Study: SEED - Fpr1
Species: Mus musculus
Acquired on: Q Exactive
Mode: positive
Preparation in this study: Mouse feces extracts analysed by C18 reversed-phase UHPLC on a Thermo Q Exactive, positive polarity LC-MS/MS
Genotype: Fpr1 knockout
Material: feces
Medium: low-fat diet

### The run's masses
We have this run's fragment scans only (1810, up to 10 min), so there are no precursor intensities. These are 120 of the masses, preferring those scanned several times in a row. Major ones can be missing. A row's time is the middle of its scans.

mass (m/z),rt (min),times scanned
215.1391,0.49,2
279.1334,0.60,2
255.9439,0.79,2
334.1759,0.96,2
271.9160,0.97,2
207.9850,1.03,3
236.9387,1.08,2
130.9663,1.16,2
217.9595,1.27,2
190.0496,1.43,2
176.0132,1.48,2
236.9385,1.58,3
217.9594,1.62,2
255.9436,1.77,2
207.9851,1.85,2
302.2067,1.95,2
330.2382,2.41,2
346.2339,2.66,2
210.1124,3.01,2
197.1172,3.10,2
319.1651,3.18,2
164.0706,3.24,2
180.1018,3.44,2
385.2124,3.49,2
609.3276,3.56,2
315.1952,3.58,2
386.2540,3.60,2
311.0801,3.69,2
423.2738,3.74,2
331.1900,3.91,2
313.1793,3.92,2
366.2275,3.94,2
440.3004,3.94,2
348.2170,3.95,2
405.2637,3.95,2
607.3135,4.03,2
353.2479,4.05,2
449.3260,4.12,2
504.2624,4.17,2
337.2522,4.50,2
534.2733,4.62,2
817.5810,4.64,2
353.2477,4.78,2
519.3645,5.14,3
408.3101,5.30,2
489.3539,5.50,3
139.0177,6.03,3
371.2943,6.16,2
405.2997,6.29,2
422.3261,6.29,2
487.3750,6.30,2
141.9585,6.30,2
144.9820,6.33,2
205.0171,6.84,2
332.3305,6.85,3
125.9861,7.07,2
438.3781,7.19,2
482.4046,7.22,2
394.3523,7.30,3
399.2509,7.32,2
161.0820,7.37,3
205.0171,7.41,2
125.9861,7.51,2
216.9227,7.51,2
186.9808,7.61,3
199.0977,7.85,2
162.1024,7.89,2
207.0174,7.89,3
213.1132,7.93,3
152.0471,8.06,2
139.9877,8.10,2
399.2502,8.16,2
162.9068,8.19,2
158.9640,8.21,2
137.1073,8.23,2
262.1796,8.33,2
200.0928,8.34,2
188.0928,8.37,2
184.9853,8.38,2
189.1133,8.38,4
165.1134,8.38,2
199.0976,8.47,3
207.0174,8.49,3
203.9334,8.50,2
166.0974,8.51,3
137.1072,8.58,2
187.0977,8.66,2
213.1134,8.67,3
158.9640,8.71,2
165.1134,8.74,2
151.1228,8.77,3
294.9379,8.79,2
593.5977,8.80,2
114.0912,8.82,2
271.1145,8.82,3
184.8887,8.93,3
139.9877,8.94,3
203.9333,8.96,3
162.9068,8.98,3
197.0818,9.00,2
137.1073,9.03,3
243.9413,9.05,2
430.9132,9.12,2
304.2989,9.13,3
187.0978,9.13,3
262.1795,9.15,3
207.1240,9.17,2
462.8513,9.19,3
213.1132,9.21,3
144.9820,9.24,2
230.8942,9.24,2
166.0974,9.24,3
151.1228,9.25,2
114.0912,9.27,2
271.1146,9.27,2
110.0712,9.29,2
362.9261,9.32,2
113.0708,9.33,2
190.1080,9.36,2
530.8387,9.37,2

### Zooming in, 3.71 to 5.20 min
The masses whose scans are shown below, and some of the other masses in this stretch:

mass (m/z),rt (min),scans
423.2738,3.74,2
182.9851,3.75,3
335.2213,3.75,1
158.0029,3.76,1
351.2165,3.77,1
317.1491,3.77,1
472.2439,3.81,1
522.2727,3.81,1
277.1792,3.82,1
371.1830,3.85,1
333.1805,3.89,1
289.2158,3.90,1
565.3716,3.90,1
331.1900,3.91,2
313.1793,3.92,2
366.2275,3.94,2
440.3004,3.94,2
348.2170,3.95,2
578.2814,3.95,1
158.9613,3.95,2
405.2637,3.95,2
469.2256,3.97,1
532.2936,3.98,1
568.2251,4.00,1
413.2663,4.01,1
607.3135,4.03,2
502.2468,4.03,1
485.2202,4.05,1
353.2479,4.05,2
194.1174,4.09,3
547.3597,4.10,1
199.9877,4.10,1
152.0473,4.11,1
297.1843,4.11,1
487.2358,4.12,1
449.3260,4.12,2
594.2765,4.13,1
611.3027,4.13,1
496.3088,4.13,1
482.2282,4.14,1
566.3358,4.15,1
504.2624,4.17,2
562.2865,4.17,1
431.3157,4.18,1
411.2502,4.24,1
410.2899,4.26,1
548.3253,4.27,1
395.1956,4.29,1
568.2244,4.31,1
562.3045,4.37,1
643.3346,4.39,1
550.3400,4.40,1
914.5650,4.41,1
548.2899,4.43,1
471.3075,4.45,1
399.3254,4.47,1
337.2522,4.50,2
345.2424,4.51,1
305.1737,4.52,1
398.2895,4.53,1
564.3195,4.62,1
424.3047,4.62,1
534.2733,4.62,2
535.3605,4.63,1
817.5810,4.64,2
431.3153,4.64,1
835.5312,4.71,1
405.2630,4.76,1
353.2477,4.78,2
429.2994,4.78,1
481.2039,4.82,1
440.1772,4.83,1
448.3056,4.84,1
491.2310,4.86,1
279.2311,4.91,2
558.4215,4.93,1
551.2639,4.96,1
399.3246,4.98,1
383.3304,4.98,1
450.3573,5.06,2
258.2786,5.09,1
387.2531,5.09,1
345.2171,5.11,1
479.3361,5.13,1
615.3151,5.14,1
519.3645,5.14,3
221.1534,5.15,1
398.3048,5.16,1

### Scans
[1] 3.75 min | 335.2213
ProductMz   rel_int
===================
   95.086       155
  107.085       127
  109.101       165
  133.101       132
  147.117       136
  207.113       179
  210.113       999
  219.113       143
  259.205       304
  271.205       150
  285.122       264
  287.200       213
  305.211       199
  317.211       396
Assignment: Ion C20H31O4+, likely [M+H]+ of C20H30O4; structure open.
Peak assignments:
  95.086 C7H11+
  107.085 C8H11+
  109.101 C8H13+
  133.101 C10H13+
  147.117 C11H15+
  259.205 C18H27O+
  271.205 C19H27O+
  287.200 C19H27O2+
  305.211 C19H29O3+
  317.211 C20H29O3+

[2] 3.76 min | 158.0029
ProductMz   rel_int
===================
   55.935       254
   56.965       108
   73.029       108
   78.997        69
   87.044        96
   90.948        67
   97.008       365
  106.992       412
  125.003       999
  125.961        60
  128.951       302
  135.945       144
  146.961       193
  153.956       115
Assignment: Unassigned.

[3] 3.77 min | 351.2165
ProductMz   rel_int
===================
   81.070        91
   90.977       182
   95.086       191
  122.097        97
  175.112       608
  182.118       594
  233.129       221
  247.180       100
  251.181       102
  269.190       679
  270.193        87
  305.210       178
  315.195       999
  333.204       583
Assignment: Composition C20H31O5+; not identified further. This scan alone may not settle the call.
Peak assignments:
  81.070 C6H9+
  95.086 C7H11+
  175.112 C12H15O+
  269.190 C19H25O+
  315.195 C20H27O3+

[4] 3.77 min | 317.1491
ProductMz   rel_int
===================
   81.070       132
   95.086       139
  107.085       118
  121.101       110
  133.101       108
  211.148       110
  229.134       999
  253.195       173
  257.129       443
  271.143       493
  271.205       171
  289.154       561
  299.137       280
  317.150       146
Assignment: Composition C17H21N2O4+; not identified further.
Peak assignments:
  81.070 C6H9+
  95.086 C7H11+
  107.085 C8H11+
  121.101 C9H13+
  133.101 C10H13+
  211.148 C16H19+
  229.134 C14H17N2O+
  257.129 C15H17N2O2+
  271.143 C16H19N2O2+
  289.154 C16H21N2O3+
  317.150 precursor

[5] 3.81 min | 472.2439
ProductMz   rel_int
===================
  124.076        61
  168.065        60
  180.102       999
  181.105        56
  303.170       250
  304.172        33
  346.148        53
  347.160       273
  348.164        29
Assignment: Low-mass fragments fit 124.076 C7H10NO+. Tentative formulas, best first: C25H34N3O6+, score 0.47.

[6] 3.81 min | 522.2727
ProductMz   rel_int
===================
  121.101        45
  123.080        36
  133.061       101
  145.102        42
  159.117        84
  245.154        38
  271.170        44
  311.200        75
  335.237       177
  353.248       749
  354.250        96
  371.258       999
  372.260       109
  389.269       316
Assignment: Composition C24H44NO9S+; not identified further.

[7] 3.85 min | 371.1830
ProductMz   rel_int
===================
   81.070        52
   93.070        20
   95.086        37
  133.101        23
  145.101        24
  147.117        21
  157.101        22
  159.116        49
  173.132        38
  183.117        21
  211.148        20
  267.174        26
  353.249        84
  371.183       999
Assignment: Ion formula probably C20H28NaO5+.
Peak assignments:
  81.070 C6H9+
  93.070 C7H9+
  95.086 C7H11+
  133.101 C10H13+
  145.101 C11H13+
  147.117 C11H15+
  157.101 C12H13+
  159.116 C12H15+
  173.132 C13H17+
  183.117 C14H15+
  211.148 C16H19+
  267.174 C19H23O+
  371.183 precursor

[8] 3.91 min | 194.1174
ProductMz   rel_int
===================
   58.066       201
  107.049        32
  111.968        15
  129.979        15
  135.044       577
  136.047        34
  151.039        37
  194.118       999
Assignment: [M]+ of C11H16NO2; best candidate, uncertain: (4-carboxyphenyl)methyl-trimethylazanium, C[N+](C)(C)Cc1ccc(C(=O)O)cc1.
Peak assignments:
  58.066 C3H8N+
  107.049 C7H7O+
  135.044 C8H7O2+
  194.118 precursor
Possible structures for C11H16NO2 [M]+ (probability):
  (4-carboxyphenyl)methyl-trimethylazanium, C[N+](C)(C)Cc1ccc(C(=O)O)cc1, p=0.58
  (3-carboxyphenyl)methyl-trimethylazanium, C[N+](C)(C)Cc1cccc(C(=O)O)c1, p=0.06
  not listed, p=0.36

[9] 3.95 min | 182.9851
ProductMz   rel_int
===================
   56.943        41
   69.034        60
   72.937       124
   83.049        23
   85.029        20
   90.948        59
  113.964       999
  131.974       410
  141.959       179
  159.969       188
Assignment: Likely inorganic or metal-containing ion.

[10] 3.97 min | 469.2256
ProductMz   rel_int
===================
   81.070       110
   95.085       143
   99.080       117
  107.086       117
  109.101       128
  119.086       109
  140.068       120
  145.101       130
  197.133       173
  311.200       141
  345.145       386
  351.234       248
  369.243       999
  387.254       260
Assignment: Low-mass fragments fit 145.101 C11H13+, 119.086 C9H11+, 109.101 C8H13+, 107.086 C8H11+, 99.080 C6H11O+, 95.085 C7H11+, 81.070 C6H9+.

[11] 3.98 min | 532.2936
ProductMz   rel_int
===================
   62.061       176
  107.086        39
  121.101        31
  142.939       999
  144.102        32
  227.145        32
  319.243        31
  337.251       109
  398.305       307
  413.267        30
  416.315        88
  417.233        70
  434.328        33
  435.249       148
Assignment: Ion formula probably C26H46NO8S+. Some main peaks are unassigned, so the spectrum may be mixed.

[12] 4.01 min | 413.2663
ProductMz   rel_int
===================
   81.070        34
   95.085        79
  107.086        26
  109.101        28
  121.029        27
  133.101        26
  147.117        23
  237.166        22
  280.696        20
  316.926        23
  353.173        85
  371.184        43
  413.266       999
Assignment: Ion formula probably C24H38NaO4+. This scan alone may not settle the call.
Peak assignments:
  81.070 C6H9+
  95.085 C7H11+
  107.086 C8H11+
  109.101 C8H13+
  121.029 C7H5O2+
  133.101 C10H13+
  147.117 C11H15+
  413.266 precursor
Possible structures for C24H38O4 [M+Na]+ (probability):
  3a,7k-chenodeoxy-cholic-acid, CC(CCC(=O)O)C1CCC2C3C(=O)CC4CC(O)CCC4(C)C3CCC12C, p=0.19
  12-Ketolithocholic acid, CC(CCC(=O)O)C1CCC2C3CCC4CC(O)CCC4(C)C3CC(=O)C12C, p=0.07
  12alpha-hydroxy-3-oxo-5beta-cholan-24-oate, CC(CCC(=O)O)C1CCC2C3CCC4CC(=O)CCC4(C)C3CC(O)C12C, p=0.04
  not listed, p=0.70

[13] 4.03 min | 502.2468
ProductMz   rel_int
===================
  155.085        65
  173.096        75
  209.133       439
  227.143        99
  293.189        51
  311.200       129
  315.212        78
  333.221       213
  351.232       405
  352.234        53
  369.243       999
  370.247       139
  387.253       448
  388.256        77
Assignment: Ion C24H40NO8S+, likely [M+NH4]+ of C24H36O8S; structure open.

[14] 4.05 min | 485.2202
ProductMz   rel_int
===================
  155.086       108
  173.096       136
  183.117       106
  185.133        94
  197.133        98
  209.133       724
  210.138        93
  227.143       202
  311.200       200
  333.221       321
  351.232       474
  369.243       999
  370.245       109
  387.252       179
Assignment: Comes out with scan 13, and the two masses fit one molecule, C24H36O8S, as [M+NH4]+ there and [M+H]+ here. That would make the ion C24H37O8S+.

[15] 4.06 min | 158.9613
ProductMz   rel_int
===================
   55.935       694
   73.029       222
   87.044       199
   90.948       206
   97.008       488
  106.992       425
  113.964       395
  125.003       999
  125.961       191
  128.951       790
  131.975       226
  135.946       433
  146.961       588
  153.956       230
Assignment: Likely salt cluster ion.

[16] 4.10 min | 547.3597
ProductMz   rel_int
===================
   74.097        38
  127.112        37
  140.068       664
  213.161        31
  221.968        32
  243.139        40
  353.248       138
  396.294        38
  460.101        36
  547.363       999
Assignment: Ion formula probably C30H52NaO7+. This scan alone may not settle the call.

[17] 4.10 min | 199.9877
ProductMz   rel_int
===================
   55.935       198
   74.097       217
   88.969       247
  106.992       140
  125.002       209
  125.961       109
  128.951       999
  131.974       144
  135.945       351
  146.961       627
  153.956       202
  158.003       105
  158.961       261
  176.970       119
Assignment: Likely inorganic or metal-containing ion.

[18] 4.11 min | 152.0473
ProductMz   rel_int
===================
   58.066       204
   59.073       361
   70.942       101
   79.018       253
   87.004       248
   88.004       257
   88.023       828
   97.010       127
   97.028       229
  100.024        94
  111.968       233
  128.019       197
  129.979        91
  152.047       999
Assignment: Low-mass fragments fit 97.028 C5H5O2+, 79.018 C5H3O+, 58.066 C3H8N+.

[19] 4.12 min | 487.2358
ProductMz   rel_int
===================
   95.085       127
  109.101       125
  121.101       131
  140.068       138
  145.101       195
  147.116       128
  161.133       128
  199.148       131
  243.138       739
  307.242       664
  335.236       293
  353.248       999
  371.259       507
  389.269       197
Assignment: Ion C24H39O8S+, likely [M+H]+ of C24H38O8S; structure open.
Peak assignments:
  95.085 C7H11+
  109.101 C8H13+
  121.101 C9H13+
  145.101 C11H13+
  147.116 C11H15+
  161.133 C12H17+
  199.148 C15H19+
  243.138 C16H19O2+
  307.242 C23H31+
  389.269 C24H37O4+

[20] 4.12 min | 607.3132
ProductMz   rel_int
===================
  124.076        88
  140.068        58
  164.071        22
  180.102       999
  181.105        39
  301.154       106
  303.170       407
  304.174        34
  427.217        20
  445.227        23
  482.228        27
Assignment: Ion formula probably C33H43N4O7+. Likely class: Tetrapyrroles and derivatives.
Peak assignments:
  124.076 C7H10NO+
  180.102 C10H14NO2+
  301.154 C17H21N2O3+
  303.170 C17H23N2O3+

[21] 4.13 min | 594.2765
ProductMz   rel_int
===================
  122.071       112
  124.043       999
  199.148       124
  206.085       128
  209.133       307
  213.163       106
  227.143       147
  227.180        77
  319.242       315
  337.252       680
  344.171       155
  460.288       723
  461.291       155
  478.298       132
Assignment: Low-mass fragments fit 122.071 C6H8N3+. Tentative formulas, best first: C34H39F3N3OS+, score 0.31.

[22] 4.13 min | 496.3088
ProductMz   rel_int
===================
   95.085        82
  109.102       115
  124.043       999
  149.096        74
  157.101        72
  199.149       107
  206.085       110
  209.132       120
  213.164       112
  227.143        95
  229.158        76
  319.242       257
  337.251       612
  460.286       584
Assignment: Ion formula probably C27H46NO5S+.
Peak assignments:
  95.085 C7H11+
  109.102 C8H13+
  124.043 C3H10NO2S+
  149.096 C10H13O+
  157.101 C12H13+
  199.149 C15H19+
  206.085 C8H16NO3S+
  209.132 C16H17+
  213.164 C16H21+
  227.143 C16H19O+
  229.158 C16H21O+
  319.242 C24H31+
  337.251 C24H33O+
Possible structures for C27H47NO6S [M+H-H2O]+ (probability):
  CC(CCC(=O)NCCS(C)(=O)=O)C1CCC2C3C(O)CC4CC(O)CCC4(C)C3CC(O)C12C, p=0.40
  not listed, p=0.60

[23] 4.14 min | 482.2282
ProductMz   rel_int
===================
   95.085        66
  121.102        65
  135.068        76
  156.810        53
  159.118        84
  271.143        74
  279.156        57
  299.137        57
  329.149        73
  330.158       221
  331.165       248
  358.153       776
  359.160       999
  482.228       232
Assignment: Ion C26H32N3O6+, likely [M+H]+ of C26H31N3O6; structure open. This scan alone may not settle the call.
Peak assignments:
  95.085 C7H11+
  121.102 C9H13+
  159.118 C12H15+
  271.143 C16H19N2O2+
  279.156 C11H23N2O6+
  329.149 C18H21N2O4+
  330.158 C18H22N2O4+•
  331.165 C18H23N2O4+
  358.153 C19H22N2O5+•
  359.160 C19H23N2O5+
  482.228 precursor

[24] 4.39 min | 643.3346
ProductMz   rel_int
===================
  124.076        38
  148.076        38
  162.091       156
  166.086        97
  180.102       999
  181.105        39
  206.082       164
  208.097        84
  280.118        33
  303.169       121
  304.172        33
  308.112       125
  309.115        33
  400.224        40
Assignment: Tentative formulas, best first: C36H48N2NaO7+, score 0.08.

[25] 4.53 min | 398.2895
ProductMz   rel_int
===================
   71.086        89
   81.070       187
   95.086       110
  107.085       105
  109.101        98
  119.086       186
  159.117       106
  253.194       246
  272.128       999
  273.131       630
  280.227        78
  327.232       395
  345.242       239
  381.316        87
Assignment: Low-mass fragments fit 159.117 C12H15+, 119.086 C9H11+, 109.101 C8H13+, 107.085 C8H11+, 95.086 C7H11+, 81.070 C6H9+, 71.086 C5H11+.

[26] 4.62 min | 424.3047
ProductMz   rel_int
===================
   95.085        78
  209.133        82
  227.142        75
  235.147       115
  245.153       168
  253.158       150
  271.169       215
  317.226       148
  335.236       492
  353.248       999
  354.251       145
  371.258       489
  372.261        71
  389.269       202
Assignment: [M+NH4]+ of C24H38O5; best candidate, uncertain: 7-Ketodeoxycholic acid, CC(CCC(=O)O)C1CCC2C3C(=O)CC4CC(O)CCC4(C)C3CC(O)C12C. Likely class: Steroids and steroid derivatives.
Peak assignments:
  95.085 C7H11+
  209.133 C16H17+
  335.236 C24H31O+
  353.248 C24H33O2+
  371.258 C24H35O3+
  389.269 C24H37O4+
Possible structures for C24H38O5 [M+NH4]+ (probability):
  7-Ketodeoxycholic acid, CC(CCC(=O)O)C1CCC2C3C(=O)CC4CC(O)CCC4(C)C3CC(O)C12C, p=0.66
  not listed, p=0.34

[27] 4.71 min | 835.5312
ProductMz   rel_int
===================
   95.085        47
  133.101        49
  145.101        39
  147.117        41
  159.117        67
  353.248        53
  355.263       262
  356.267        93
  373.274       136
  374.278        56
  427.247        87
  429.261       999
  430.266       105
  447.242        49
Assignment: Appears at about the same time as scan 26, and the two masses fit one molecule, C24H38O5, as [M+NH4]+ there and [2M+Na]+ here. So this ion is probably C48H76NaO10+.
Peak assignments:
  95.085 C7H11+
  133.101 C10H13+
  147.117 C11H15+
  159.117 C12H15+
  353.248 C24H33O2+
  355.263 C24H35O2+
  373.274 C24H37O3+
  429.261 C24H38NaO5+

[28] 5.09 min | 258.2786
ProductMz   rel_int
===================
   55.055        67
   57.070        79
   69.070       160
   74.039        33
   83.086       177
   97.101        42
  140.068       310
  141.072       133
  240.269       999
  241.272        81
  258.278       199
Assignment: Ion C16H36NO+, likely [M+H]+ of C16H35NO; structure open.
Peak assignments:
  55.055 C4H7+
  57.070 C4H9+
  69.070 C5H9+
  83.086 C6H11+
  97.101 C7H13+
  240.269 C16H34N+
  258.278 precursor
Possible structures for C16H35NO [M+H]+ (probability):
  1-aminohexadecan-2-ol, CCCCCCCCCCCCCCC(O)CN, p=0.13
  CCCCCCCCCCCCC(O)CCCN (in silico), p=0.03
  not listed, p=0.84

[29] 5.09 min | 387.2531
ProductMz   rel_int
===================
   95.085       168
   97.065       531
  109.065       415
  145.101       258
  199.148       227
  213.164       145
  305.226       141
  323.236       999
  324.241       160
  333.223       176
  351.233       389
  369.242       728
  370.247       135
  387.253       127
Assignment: Composition C24H35O4+; not identified further. Likely class: Steroids and steroid derivatives.
Peak assignments:
  95.085 C7H11+
  97.065 C6H9O+
  109.065 C7H9O+
  145.101 C11H13+
  199.148 C15H19+
  213.164 C16H21+
  305.226 C23H29+
  323.236 C23H31O+
  333.223 C24H29O+
  351.233 C24H31O2+
  369.242 C24H33O3+
  387.253 precursor

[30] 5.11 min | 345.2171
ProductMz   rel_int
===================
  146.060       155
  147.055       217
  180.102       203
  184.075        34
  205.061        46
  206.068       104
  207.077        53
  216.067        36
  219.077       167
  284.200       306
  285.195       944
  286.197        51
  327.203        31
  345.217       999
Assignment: Ion C20H29N2O3+, likely [M+H]+ of C20H28N2O3; structure open.
Peak assignments:
  146.060 C9H8NO+
  147.055 C8H7N2O+
  180.102 C10H14NO2+
  205.061 C10H9N2O3+
  206.068 C10H10N2O3+•
  207.077 C10H11N2O3+
  219.077 C11H11N2O3+
  284.200 C19H26NO+
  285.195 C18H25N2O+
  345.217 precursor

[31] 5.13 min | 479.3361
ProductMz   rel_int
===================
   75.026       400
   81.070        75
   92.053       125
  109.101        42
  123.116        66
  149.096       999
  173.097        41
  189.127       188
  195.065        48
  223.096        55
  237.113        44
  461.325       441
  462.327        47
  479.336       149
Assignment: Ion formula probably C28H47O6+.
Peak assignments:
  81.070 C6H9+
  109.101 C8H13+
  123.116 C9H15+
  149.096 C10H13O+
  173.097 C12H13O+
  189.127 C13H17O+
  195.065 C10H11O4+
  223.096 C12H15O4+
  461.325 C28H45O5+
  479.336 precursor

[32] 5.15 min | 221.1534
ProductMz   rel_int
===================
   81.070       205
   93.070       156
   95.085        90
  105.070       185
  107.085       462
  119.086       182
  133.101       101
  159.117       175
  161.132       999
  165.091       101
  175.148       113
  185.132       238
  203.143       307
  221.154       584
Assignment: Ion C14H21O2+, likely [M+H]+ of C14H20O2; structure open.
Peak assignments:
  81.070 C6H9+
  93.070 C7H9+
  95.085 C7H11+
  105.070 C8H9+
  107.085 C8H11+
  119.086 C9H11+
  133.101 C10H13+
  159.117 C12H15+
  161.132 C12H17+
  165.091 C10H13O2+
  175.148 C13H19+
  185.132 C14H17+
  203.143 C14H19O+
  221.154 precursor

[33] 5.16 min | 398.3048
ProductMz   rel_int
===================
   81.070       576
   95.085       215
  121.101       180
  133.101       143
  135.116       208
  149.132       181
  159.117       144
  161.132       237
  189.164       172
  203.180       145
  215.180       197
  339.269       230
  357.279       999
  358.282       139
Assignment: Ion formula probably C26H40NO2+.
Peak assignments:
  81.070 C6H9+
  95.085 C7H11+
  121.101 C9H13+
  133.101 C10H13+
  135.116 C10H15+
  149.132 C11H17+
  159.117 C12H15+
  161.132 C12H17+
  189.164 C14H21+
  203.180 C15H23+
  215.180 C16H23+
  339.269 C24H35O+
  357.279 C24H37O2+
Possible structures for C26H43NO4 [M+H-2H2O]+ (probability):
  CC(=O)NC1CC2CC(O)CCC2(C)C2CCC3(C)C(C(C)CCC(=O)O)CCC3C12, p=0.10
  CC(=O)NC1CCC2(C)C(C1)CC(O)C1C2CCC2(C)C(C(C)CCC(=O)O)CCC12 (in silico), p=0.07
  not listed, p=0.83

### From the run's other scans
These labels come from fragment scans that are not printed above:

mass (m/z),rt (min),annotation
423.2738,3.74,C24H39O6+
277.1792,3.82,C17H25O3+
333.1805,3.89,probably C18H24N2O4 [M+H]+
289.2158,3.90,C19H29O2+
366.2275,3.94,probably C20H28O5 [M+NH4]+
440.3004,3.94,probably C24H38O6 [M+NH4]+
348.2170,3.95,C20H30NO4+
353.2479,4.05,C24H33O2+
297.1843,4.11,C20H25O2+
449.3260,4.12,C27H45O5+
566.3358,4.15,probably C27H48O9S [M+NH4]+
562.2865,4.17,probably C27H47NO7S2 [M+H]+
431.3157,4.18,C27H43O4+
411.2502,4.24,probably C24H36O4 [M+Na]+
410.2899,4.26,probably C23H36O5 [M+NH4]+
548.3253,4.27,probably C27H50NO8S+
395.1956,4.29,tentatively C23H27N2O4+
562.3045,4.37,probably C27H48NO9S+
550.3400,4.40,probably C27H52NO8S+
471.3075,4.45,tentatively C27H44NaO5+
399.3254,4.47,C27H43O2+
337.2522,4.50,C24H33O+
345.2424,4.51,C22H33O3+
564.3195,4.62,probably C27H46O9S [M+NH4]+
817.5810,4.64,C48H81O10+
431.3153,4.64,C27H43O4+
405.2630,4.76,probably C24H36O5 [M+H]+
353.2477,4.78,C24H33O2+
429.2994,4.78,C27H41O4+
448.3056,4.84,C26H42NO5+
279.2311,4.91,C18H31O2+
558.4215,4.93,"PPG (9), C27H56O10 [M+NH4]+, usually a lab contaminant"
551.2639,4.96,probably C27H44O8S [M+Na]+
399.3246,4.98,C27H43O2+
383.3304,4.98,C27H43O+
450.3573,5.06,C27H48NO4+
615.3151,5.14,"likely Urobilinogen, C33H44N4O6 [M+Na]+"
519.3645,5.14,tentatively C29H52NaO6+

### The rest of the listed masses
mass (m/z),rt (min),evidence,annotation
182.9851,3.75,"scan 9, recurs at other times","probably an inorganic or metal-containing ion (perhaps background, or a peak's tail)"
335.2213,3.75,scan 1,probably C20H30O4 [M+H]+
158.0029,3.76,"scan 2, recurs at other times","unassigned (perhaps background, or a peak's tail)"
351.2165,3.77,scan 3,probably C20H31O5+
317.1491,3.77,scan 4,C17H21N2O4+
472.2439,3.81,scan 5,unassigned
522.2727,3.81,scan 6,probably C24H44NO9S+
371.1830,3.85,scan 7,tentatively C20H28NaO5+
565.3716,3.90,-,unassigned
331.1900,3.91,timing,probably [M+H-H2O]+ of the molecule that gives 366.2275 (C20H28O5)
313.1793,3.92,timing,probably [M+H-2H2O]+ of the molecule that gives 366.2275 (C20H28O5)
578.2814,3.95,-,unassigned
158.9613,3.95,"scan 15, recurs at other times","probably a salt cluster ion (perhaps background, or a peak's tail)"
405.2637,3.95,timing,probably [M+H-H2O]+ of the molecule that gives 440.3004 (C24H38O6)
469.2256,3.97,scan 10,unassigned
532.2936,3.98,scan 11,tentatively C26H46NO8S+ (the spectrum may be mixed)
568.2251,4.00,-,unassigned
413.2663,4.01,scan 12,tentatively C24H38NaO4+
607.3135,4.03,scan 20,tentatively C33H43N4O7+
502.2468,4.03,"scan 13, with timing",probably [M+NH4]+ of the molecule that gives 485.2202 (C24H36O8S)
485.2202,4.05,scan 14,probably C24H36O8S [M+H]+
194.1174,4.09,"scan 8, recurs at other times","tentatively (4-carboxyphenyl)methyl-trimethylazanium, C11H16NO2 [M]+, usually a lab contaminant (perhaps background, or a peak's tail)"
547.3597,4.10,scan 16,tentatively C30H52NaO7+
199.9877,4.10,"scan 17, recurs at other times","probably an inorganic or metal-containing ion (perhaps background, or a peak's tail)"
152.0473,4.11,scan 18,unassigned
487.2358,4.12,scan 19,probably C24H38O8S [M+H]+
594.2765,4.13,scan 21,unassigned
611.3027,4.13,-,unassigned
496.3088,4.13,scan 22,tentatively C27H46NO5S+
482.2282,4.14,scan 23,probably C26H31N3O6 [M+H]+
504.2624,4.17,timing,probably [M+NH4]+ of the molecule that gives 487.2358 (C24H38O8S)
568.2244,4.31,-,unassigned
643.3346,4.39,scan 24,unassigned
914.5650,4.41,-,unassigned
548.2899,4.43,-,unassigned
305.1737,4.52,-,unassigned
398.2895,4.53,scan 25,unassigned
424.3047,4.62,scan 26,"tentatively 7-Ketodeoxycholic acid, C24H38O5 [M+NH4]+"
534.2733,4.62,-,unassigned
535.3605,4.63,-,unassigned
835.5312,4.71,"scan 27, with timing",probably [2M+Na]+ of the molecule that gives 424.3047 (tentatively 7-Ketodeoxycholic acid)
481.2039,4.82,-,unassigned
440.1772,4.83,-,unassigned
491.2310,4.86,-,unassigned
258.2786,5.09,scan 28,probably C16H35NO [M+H]+
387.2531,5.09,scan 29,C24H35O4+
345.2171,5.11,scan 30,probably C20H28N2O3 [M+H]+
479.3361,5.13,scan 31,tentatively C28H47O6+
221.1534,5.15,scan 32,probably C14H20O2 [M+H]+
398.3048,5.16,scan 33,tentatively C26H40NO2+

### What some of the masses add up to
- At 3.94 min, 3 masses probably come from one molecule, C20H28O5: 366.2275 [M+NH4]+, 331.1900 [M+H-H2O]+ and 313.1793 [M+H-2H2O]+.
- At 3.94 min, 2 masses probably come from one molecule, C24H38O6: 440.3004 [M+NH4]+ and 405.2637 [M+H-H2O]+.
- At 4.05 min, 2 masses probably come from one molecule, C24H36O8S: 485.2202 [M+H]+ and 502.2468 [M+NH4]+.
- At 4.12 min, 2 masses probably come from one molecule, C24H38O8S: 487.2358 [M+H]+ and 504.2624 [M+NH4]+.
- At 4.62 min, 2 masses probably come from one molecule, tentatively 7-Ketodeoxycholic acid (C24H38O5): 424.3047 [M+NH4]+ and 835.5312 [2M+Na]+.